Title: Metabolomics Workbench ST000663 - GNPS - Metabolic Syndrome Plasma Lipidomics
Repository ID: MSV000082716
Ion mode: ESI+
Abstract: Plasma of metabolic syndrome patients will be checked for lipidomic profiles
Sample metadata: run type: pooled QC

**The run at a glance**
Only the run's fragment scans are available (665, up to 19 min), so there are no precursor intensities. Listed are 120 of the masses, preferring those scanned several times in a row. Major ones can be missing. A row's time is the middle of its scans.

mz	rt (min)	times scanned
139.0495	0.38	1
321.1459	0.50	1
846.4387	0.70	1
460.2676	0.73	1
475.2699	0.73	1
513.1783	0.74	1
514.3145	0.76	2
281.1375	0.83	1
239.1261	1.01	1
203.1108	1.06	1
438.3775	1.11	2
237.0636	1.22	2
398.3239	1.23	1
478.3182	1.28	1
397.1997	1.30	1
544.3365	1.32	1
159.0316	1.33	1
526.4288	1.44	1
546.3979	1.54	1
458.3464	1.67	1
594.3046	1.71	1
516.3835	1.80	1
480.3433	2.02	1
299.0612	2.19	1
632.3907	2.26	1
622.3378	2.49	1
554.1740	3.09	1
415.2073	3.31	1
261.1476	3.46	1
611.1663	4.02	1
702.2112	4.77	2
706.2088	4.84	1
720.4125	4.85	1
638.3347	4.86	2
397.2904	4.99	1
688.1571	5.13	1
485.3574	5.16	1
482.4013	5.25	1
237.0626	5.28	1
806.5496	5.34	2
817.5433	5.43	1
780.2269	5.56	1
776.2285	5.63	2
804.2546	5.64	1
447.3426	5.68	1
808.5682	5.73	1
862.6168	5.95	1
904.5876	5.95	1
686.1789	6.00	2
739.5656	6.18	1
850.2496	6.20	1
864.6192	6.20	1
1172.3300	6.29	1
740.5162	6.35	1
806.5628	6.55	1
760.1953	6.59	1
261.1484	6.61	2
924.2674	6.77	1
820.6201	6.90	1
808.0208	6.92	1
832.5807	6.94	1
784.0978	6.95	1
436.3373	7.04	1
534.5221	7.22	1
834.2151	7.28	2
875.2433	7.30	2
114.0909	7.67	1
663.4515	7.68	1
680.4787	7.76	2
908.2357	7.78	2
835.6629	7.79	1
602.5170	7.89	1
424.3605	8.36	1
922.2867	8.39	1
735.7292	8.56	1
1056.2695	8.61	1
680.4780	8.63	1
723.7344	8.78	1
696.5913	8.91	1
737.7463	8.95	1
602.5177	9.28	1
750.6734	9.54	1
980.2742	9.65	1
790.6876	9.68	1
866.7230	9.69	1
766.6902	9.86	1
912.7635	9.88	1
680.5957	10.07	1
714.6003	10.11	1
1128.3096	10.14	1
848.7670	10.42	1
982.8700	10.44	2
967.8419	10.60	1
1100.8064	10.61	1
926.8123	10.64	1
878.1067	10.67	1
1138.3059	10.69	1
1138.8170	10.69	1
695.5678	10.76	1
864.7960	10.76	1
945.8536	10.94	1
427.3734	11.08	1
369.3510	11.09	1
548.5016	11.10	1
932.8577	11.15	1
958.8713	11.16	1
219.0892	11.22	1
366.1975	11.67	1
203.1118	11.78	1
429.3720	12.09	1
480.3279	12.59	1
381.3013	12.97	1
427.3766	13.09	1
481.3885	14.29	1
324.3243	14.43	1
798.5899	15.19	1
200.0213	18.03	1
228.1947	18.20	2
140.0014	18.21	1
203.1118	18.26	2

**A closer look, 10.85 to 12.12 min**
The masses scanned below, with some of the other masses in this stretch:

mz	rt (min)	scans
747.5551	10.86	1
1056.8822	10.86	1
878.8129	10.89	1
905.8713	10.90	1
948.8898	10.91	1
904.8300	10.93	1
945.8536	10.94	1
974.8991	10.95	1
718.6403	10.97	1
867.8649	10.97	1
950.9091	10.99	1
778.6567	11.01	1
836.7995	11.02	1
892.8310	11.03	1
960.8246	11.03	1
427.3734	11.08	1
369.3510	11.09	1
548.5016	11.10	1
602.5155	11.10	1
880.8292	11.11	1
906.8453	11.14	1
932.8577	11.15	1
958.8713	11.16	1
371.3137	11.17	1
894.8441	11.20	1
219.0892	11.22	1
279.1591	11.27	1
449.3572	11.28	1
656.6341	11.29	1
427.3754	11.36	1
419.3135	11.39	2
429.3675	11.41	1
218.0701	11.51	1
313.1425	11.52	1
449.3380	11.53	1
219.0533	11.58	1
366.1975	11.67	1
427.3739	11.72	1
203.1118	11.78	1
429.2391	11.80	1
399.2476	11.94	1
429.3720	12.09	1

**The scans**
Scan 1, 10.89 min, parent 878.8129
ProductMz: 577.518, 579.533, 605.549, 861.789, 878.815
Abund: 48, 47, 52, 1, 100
triacylglycerol; TG 52:1; C55H104O6; [M+NH4]+.
Annotated peaks: 878.815: C55H108NO6+ (precursor); 605.549: C39H73O4+; 579.533: C37H71O4+; 577.518: C37H69O4+

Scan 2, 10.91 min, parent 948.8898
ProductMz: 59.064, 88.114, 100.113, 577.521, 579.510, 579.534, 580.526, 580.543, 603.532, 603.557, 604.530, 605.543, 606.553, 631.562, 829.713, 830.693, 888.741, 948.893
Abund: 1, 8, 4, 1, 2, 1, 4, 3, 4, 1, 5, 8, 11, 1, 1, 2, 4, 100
Best ion formula, uncertain: C60H118NO6+. This scan alone may not settle the call.

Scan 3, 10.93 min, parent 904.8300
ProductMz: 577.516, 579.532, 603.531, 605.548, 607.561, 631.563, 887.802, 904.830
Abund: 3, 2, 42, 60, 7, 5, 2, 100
Level 3: TG 54:2 | C57H106O6 | [M+NH4]+.
Annotated peaks: 904.830: C57H110NO6+ (precursor); 631.563: C41H75O4+; 605.548: C39H73O4+; 603.531: C39H71O4+; 577.516: C37H69O4+

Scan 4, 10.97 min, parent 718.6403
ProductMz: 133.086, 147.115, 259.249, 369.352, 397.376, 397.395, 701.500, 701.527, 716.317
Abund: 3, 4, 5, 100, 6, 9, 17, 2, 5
Best ion formula, uncertain: C49H82NO2+. What was isolated is the M+2 isotope of that ion.

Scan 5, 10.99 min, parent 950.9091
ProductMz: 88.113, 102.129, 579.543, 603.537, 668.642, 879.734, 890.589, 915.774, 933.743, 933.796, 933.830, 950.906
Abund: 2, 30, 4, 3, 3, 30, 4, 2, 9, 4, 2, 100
Best ion formula, uncertain: C60H120NO6+.

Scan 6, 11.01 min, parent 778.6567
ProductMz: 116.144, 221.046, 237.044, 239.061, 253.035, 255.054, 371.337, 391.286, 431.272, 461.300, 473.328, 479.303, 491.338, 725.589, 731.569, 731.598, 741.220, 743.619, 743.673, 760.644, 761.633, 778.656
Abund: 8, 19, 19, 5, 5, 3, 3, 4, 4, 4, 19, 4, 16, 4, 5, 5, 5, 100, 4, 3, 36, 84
Precursor loses NH3 to 761.633, H2O + NH3 to 743.619. By mass alone: 116.144 C7H18N+.

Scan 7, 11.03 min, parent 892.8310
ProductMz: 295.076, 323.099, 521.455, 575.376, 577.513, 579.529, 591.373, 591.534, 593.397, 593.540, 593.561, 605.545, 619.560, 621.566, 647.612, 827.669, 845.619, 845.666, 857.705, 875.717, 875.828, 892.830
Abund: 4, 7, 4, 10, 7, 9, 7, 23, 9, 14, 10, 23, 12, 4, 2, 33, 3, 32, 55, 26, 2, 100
Best ion formula, uncertain: C56H110NO6+.

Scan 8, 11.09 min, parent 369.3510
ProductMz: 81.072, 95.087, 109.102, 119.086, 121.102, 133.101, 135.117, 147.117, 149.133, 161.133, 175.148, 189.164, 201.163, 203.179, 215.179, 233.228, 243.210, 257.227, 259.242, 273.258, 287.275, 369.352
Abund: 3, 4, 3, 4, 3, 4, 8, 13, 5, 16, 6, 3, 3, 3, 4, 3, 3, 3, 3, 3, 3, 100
The ion is C27H45+.
Annotated peaks: 369.352: C27H45+ (precursor); 287.275: C21H35+ (loss of C6H10); 273.258: C20H33+ (loss of C7H12); 259.242: C19H31+; 257.227: C19H29+; 243.210: C18H27+; 233.228: C17H29+; 215.179: C16H23+; 203.179: C15H23+; 201.163: C15H21+; 189.164: C14H21+; 175.148: C13H19+; 161.133: C12H17+; 149.133: C11H17+; 147.117: C11H15+; 135.117: C10H15+; 133.101: C10H13+; 121.102: C9H13+; 119.086: C9H11+

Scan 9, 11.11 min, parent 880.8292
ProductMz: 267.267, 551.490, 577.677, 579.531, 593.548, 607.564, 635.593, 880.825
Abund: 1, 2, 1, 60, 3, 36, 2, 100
[M+NH4]+ of TG 52:0, C55H106O6 (rule-based lipid annotation).
Annotated peaks: 880.825: C55H110NO6+ (precursor); 607.564: C39H75O4+; 593.548: C38H73O4+

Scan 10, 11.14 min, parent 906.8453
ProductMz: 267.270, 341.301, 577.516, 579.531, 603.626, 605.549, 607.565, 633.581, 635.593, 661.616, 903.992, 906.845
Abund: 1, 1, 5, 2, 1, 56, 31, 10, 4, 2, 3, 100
Lipid: TG 54:1 (C57H108O6, [M+NH4]+).
Annotated peaks: 906.845: C57H112NO6+ (precursor); 661.616: C43H81O4+; 635.593: C41H79O4+; 633.581: C41H77O4+; 607.565: C39H75O4+; 605.549: C39H73O4+; 577.516: C37H69O4+

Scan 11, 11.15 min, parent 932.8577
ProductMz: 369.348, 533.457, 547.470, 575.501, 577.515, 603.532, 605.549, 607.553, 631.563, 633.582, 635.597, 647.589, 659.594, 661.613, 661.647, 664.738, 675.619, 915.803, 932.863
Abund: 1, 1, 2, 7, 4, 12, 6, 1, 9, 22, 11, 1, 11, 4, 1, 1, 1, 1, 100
triacylglycerol; TG 56:2; C59H110O6; [M+NH4]+.
Annotated peaks: 932.863: C59H114NO6+ (precursor); 661.647: C44H85O3+; 661.613: C43H81O4+; 659.594: C43H79O4+; 635.597: C41H79O4+; 633.582: C41H77O4+; 631.563: C41H75O4+; 605.549: C39H73O4+; 603.532: C39H71O4+; 575.501: C37H67O4+; 547.470: C35H63O4+

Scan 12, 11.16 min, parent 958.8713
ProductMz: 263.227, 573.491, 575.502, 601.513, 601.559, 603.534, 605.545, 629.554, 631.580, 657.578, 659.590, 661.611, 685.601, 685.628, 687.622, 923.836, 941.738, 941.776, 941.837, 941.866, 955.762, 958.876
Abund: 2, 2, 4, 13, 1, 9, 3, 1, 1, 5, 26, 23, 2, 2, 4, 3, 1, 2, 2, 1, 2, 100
triacylglycerol; TG 58:3; C61H112O6; [M+NH4]+.
Annotated peaks: 958.876: C61H116NO6+ (precursor); 661.611: C43H81O4+; 657.578: C43H77O4+; 603.534: C39H71O4+; 575.502: C37H67O4+; 573.491: C37H65O4+

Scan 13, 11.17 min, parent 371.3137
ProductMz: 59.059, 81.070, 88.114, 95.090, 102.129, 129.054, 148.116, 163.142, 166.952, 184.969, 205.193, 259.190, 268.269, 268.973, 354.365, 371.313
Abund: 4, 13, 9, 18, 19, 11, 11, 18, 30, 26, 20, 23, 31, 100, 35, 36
Best ion formula, uncertain: C22H43O4+. This spectrum alone may not be enough to confirm it.

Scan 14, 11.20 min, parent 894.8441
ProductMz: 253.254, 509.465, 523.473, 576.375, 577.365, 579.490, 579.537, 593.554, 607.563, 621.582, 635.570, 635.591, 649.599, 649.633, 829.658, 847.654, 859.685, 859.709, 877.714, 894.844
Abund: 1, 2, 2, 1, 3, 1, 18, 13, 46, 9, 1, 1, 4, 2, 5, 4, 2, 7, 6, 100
triacylglycerol; TG 53:0; C56H108O6; [M+NH4]+.
Annotated peaks: 894.844: C56H112NO6+ (precursor); 621.582: C40H77O4+; 607.563: C39H75O4+; 593.554: C38H73O4+; 579.537: C37H71O4+; 523.473: C33H63O4+

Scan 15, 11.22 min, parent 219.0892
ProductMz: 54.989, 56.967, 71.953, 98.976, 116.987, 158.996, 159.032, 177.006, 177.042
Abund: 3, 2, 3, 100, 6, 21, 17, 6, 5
Reads as metal adduct ion.

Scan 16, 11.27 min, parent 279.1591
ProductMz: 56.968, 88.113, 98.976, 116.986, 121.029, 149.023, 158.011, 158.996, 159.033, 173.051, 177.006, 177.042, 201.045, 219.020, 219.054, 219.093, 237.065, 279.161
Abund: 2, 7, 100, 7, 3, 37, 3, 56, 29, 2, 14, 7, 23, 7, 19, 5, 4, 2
Reads as calcium adduct ion (CaC10H27N2O4+).

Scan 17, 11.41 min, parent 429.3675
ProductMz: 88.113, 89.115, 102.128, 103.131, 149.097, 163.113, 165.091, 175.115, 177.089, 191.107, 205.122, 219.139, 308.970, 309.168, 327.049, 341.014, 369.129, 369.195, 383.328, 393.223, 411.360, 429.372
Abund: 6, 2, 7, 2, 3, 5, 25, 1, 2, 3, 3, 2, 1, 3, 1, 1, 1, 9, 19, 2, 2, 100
Precursor loses C2H6O to 383.328. By mass alone: 163.113 C11H15O+, 102.128 C6H16N+, 88.113 C5H14N+.

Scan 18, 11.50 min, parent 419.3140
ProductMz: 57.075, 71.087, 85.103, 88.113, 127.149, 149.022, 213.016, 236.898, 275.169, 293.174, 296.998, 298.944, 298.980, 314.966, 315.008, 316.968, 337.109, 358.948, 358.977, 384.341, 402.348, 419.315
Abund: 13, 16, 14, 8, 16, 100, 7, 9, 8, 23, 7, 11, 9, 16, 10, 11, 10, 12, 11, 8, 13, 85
Likely formula C26H42O4 ([M+H]+, ion C26H43O4+).

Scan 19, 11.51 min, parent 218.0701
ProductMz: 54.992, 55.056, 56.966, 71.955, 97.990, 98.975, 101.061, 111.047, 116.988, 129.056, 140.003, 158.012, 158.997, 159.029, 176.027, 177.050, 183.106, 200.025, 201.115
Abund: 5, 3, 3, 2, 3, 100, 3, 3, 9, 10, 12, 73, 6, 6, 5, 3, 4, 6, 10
Reads as calcium adduct ion (CaC7H16NO4+).

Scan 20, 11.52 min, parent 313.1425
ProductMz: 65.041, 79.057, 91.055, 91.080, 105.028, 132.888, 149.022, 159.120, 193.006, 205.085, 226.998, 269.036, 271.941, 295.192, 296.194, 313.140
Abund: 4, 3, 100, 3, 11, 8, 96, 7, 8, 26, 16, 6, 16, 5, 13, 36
The ion is C19H21O4+. This scan alone may not settle the call.

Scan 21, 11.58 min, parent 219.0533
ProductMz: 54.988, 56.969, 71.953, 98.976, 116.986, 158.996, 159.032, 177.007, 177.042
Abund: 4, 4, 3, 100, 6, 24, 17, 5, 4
Reads as metal adduct ion.

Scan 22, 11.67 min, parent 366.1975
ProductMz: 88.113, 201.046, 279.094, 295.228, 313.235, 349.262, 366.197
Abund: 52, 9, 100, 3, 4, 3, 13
By mass alone: 88.113 C5H14N+. Candidate ion formulas, none certain: C22H28N3S+, score 0.18; C24H29ClN+, score 0.09.

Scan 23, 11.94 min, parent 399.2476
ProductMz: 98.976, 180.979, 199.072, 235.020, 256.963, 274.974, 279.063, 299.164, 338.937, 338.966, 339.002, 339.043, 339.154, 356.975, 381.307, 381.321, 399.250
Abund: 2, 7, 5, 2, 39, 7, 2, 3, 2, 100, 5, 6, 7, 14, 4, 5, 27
Best ion formula, uncertain: C18H40O7P+. Much of the strong signal is not assigned to this ion.

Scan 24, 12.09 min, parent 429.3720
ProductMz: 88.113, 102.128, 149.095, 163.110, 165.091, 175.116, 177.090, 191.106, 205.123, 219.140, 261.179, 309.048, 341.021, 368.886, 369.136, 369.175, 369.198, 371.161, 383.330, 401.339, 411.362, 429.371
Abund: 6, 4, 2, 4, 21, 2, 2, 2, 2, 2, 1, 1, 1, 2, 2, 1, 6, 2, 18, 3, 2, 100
The ion is C29H49O2+. This scan alone may not settle the call.
Annotated peaks: 429.371: C29H49O2+ (precursor); 411.362: C29H47O+ (loss of H2O); 401.339: C27H45O2+ (loss of C2H4); 383.330: C27H43O+ (loss of C2H6O); 205.123: C13H17O2+; 191.106: C12H15O2+; 165.091: C10H13O2+
Chance of each structure for C29H48O2 [M+H]+: Cc1c(C)c2c(c(C)c1O)CCC(C)(C=CCC(C)CCCC(C)CCCC(C)C)O2: 0.23; none of these: 0.77

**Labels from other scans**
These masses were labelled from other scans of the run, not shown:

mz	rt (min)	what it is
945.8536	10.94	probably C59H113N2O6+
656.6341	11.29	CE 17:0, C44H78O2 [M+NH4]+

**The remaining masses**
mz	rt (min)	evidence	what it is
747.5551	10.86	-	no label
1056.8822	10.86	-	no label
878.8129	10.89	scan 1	TG 52:1, C55H104O6 [M+NH4]+
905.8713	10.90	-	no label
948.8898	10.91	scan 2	tentatively C60H118NO6+
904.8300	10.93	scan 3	TG 54:2, C57H106O6 [M+NH4]+
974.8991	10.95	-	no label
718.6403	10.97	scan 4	perhaps an isotope peak of C49H82NO2+
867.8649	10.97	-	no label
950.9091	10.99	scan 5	tentatively C60H120NO6+
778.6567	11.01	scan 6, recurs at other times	no label (perhaps background, or a peak's tail)
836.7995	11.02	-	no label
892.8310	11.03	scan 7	tentatively C56H110NO6+
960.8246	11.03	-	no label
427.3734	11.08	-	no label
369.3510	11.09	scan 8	C27H45+
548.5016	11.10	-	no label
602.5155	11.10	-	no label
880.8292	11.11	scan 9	TG 52:0, C55H106O6 [M+NH4]+
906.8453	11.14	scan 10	TG 54:1, C57H108O6 [M+NH4]+
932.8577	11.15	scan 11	TG 56:2, C59H110O6 [M+NH4]+
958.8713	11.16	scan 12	TG 58:3, C61H112O6 [M+NH4]+
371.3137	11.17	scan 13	tentatively C22H43O4+
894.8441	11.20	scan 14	TG 53:0, C56H108O6 [M+NH4]+
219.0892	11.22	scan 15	probably a metal adduct ion
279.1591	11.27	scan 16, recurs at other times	probably a calcium adduct ion (perhaps background, or a peak's tail)
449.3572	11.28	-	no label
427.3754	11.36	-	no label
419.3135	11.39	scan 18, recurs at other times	probably C26H42O4 [M+H]+ (perhaps background, or a peak's tail)
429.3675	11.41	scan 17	no label
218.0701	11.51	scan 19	probably a calcium adduct ion
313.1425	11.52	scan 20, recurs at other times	probably C19H21O4+ (perhaps background, or a peak's tail)
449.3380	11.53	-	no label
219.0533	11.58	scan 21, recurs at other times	probably a metal adduct ion (perhaps background, or a peak's tail)
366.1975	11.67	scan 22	no label
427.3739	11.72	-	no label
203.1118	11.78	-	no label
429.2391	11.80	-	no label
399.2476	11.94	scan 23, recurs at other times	tentatively C18H40O7P+ (the spectrum may be mixed) (perhaps background, or a peak's tail)
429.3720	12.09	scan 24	probably C29H49O2+